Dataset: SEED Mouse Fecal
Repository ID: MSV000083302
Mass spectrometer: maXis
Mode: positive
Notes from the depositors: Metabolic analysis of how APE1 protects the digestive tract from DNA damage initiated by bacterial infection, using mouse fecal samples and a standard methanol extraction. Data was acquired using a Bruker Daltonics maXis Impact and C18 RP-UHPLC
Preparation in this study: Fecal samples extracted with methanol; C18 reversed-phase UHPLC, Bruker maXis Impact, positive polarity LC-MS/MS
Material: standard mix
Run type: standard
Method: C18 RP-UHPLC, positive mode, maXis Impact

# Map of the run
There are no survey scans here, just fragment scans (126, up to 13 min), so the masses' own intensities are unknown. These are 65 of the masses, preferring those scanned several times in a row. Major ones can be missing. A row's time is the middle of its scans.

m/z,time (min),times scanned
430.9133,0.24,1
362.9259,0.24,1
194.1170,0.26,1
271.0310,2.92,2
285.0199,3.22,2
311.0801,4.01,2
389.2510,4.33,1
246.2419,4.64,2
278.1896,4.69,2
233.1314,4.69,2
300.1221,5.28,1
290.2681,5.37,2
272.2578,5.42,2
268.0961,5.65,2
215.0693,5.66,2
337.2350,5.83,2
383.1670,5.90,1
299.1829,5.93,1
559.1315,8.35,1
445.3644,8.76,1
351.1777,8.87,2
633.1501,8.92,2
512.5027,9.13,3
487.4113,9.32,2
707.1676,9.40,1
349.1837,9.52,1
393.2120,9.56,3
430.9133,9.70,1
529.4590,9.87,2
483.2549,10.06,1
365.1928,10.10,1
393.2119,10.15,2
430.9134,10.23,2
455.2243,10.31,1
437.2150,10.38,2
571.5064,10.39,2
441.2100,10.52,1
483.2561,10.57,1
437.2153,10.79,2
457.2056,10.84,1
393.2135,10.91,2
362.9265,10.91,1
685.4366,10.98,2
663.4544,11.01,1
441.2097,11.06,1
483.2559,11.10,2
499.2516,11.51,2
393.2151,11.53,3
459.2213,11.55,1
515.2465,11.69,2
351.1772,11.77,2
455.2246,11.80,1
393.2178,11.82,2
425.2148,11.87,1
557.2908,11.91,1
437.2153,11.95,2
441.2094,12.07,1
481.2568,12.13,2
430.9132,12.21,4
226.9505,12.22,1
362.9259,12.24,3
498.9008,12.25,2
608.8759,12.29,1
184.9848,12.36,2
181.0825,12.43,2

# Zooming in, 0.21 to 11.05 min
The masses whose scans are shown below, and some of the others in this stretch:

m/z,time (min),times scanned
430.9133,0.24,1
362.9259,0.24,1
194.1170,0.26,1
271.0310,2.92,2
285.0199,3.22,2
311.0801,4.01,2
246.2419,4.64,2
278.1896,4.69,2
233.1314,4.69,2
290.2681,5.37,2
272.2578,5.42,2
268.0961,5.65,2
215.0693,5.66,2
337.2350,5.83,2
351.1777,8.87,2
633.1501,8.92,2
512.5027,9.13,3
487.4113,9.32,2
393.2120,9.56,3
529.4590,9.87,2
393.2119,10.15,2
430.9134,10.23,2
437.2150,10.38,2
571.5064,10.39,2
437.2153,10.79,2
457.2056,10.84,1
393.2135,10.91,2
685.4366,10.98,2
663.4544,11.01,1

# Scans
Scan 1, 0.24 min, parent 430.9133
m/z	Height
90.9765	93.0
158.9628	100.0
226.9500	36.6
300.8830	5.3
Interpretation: Reads as salt cluster ion.

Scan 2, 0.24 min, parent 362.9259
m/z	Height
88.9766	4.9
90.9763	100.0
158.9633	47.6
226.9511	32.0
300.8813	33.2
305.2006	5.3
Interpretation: Reads as salt cluster ion.

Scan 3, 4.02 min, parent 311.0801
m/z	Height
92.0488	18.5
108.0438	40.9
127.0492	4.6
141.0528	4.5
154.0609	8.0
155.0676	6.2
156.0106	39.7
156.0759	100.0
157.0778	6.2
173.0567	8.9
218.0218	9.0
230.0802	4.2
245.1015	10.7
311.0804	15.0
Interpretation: [M+H]+ of C12H14N4O4S, probably Sulfadimethoxine, COc1cc(NS(=O)(=O)c2ccc(N)cc2)nc(OC)n1.
Peaks: 92.0488 = C6H6N+; 108.0438 = C6H6NO+; 127.0492 = C5H7N2O2+; 154.0609 = C6H8N3O2+; 156.0106 = C6H6NO2S+; 156.0759 = C6H10N3O2+; 173.0567 = C6H9N2O4+; 245.1015 = C12H13N4O2+; 311.0804 = C12H15N4O4S+ (precursor)
Structure candidates for C12H14N4O4S [M+H]+, most likely first: Sulfadimethoxine, COc1cc(NS(=O)(=O)c2ccc(N)cc2)nc(OC)n1 (0.79); sulphamoprine, COc1cc(OC)nc(NS(=O)(=O)c2ccc(N)cc2)n1 (0.09); Sulfadoxine, COc1ncnc(NS(=O)(=O)c2ccc(N)cc2)c1OC (0.05); something else (0.07)

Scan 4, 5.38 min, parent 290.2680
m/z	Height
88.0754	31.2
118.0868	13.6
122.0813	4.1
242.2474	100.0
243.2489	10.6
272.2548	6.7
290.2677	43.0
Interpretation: Likely formula C16H35NO3 ([M+H]+, ion C16H36NO3+).
Peaks: 88.0754 = C4H10NO+; 118.0868 = C5H12NO2+; 122.0813 = C4H12NO3+; 242.2474 = C15H32NO+; 290.2677 = C16H36NO3+ (precursor)
Structure candidates for C16H35NO3 [M+H]+, most likely first: N,N-bis(2-hydroxyethyl)dodecan-1-amine oxide, CCCCCCCCCCCC[N+]([O-])(CCO)CCO (0.46); something else (0.54)

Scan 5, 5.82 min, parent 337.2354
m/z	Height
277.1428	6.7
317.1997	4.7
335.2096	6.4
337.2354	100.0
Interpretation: Best ion formula, uncertain: C20H33O4+. This scan alone may not settle the call.

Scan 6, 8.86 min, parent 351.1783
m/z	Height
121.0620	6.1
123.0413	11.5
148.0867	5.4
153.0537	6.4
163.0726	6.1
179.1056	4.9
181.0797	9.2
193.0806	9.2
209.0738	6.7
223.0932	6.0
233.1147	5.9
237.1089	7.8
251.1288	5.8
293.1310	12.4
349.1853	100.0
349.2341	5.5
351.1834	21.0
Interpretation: Best ion formula, uncertain: C17H28NaO6+. This spectrum alone may not be enough to confirm it. Some main peaks are unassigned, so the spectrum may be mixed.

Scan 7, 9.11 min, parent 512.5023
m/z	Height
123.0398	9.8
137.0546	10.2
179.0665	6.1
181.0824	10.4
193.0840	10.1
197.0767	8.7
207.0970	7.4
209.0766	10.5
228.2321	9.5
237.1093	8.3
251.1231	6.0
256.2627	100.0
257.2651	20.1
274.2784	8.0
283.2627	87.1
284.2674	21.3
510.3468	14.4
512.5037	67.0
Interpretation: Best ion formula, uncertain: C32H66NO3+. This scan alone may not settle the call.
Peaks: 228.2321 = C14H30NO+; 256.2627 = C16H34NO+; 283.2627 = C18H35O2+; 512.5037 = C32H66NO3+ (precursor)

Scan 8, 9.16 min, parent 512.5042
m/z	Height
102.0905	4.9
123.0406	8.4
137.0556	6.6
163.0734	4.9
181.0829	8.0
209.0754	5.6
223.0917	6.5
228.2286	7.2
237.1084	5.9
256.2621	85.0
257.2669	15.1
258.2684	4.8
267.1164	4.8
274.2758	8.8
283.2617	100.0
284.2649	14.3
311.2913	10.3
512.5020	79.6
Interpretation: Best ion formula, uncertain: C32H66NO3+. This scan alone may not settle the call.
Peaks: 102.0905 = C5H12NO+; 256.2621 = C16H34NO+; 274.2758 = C16H36NO2+; 283.2617 = C18H35O2+; 311.2913 = C20H39O2+; 512.5020 = C32H66NO3+ (precursor)

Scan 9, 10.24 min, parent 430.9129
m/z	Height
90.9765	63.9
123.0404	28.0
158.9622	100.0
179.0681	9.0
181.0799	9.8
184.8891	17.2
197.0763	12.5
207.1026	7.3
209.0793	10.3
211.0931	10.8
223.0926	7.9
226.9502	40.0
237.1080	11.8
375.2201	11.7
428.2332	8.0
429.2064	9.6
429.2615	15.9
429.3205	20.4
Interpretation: Reads as salt cluster ion. This scan alone may not settle the call.

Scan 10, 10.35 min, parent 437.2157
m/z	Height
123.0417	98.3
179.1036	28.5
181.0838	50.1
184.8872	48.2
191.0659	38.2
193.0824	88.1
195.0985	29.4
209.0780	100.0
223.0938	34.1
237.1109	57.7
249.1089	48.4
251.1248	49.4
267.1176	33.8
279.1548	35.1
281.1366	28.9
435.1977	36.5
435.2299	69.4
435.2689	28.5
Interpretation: Likely formula C21H34O8 ([M+Na]+, ion C21H34NaO8+). This scan alone may not settle the call.
Peaks: 179.1036 = C9H16NaO2+; 191.0659 = C9H12NaO3+; 249.1089 = C12H18NaO4+; 251.1248 = C12H20NaO4+; 267.1176 = C12H20NaO5+; 279.1548 = C14H24NaO4+

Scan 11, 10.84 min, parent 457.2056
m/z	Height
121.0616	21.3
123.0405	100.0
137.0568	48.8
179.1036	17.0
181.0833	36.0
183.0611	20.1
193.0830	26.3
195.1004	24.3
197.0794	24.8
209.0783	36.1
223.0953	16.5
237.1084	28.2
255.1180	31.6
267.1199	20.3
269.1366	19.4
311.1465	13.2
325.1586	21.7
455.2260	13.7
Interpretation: Best ion formula, uncertain: C20H34NaO10+. This spectrum alone may not be enough to confirm it.
Peaks: 179.1036 = C9H16NaO2+; 183.0611 = C7H12NaO4+; 311.1465 = C14H24NaO6+; 325.1586 = C15H26NaO6+

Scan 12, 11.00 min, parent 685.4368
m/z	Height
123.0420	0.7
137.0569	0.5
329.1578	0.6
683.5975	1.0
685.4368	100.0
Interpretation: Ion formula C42H63NaO4P+; adduct and structure open. Another ion of the same compound would help confirm this.

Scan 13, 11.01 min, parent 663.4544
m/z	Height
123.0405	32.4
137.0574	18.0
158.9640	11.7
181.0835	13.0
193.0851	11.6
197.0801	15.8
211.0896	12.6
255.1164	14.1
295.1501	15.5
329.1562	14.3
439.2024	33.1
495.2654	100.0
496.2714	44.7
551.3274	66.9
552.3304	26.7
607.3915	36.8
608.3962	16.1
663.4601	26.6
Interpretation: Likely Tris(2,4-di-tert-butylphenyl)phosphate, CC(C)(C)c1ccc(OP(=O)(Oc2ccc(C(C)(C)C)cc2C(C)(C)C)Oc2ccc(C(C)(C)C)cc2C(C)(C)C)c(C(C)(C)C)c1 or a close isomer (C42H63O4P, [M+H]+).
Peaks: 295.1501 = C23H19+; 439.2024 = C26H32O4P+; 495.2654 = C30H40O4P+; 551.3274 = C34H48O4P+; 607.3915 = C38H56O4P+; 663.4601 = C42H64O4P+ (precursor)
Structure candidates for C42H63O4P [M+H]+, most likely first: Tris(2,4-di-tert-butylphenyl)phosphate, CC(C)(C)c1ccc(OP(=O)(Oc2ccc(C(C)(C)C)cc2C(C)(C)C)Oc2ccc(C(C)(C)C)cc2C(C)(C)C)c(C(C)(C)C)c1 (0.46); tris(2,6-ditert-butylphenyl) phosphate, CC(C)(C)c1cccc(C(C)(C)C)c1OP(=O)(Oc1c(C(C)(C)C)cccc1C(C)(C)C)Oc1c(C(C)(C)C)cccc1C(C)(C)C (0.03); something else (0.51)

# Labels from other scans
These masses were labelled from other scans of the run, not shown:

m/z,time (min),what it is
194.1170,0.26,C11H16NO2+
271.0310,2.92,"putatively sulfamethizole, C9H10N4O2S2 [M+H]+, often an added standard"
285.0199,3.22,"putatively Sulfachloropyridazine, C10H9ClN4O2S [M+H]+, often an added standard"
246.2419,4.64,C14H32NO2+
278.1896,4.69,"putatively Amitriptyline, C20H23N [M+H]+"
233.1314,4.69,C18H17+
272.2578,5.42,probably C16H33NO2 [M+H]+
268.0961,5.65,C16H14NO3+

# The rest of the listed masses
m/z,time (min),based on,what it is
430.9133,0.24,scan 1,probably a salt cluster ion
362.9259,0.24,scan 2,probably a salt cluster ion
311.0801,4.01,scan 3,"likely Sulfadimethoxine, C12H14N4O4S [M+H]+, often an added standard"
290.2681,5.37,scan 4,probably C16H35NO3 [M+H]+
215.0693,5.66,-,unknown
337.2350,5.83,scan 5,tentatively C20H33O4+
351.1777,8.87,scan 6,tentatively C17H28NaO6+ (the spectrum may be mixed)
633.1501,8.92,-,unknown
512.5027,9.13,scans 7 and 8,tentatively C32H66NO3+
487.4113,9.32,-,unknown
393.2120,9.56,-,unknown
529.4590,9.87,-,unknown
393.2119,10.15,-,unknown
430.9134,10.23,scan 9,probably a salt cluster ion
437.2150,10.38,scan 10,probably C21H34O8 [M+Na]+
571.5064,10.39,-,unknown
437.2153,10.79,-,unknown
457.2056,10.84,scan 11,tentatively C20H34NaO10+
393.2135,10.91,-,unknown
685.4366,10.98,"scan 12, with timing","probably [M+Na]+ of the molecule that gives 663.4544 (likely Tris(2,4-di-tert-butylphenyl)phosphate or an isomer), usually a lab contaminant"
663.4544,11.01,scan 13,"likely Tris(2,4-di-tert-butylphenyl)phosphate or an isomer, C42H63O4P [M+H]+, usually a lab contaminant"

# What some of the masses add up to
- At 11.01 min, 2 masses probably come from one molecule, likely Tris(2,4-di-tert-butylphenyl)phosphate or an isomer (C42H63O4P), usually a lab contaminant: 663.4544 [M+H]+ and 685.4366 [M+Na]+.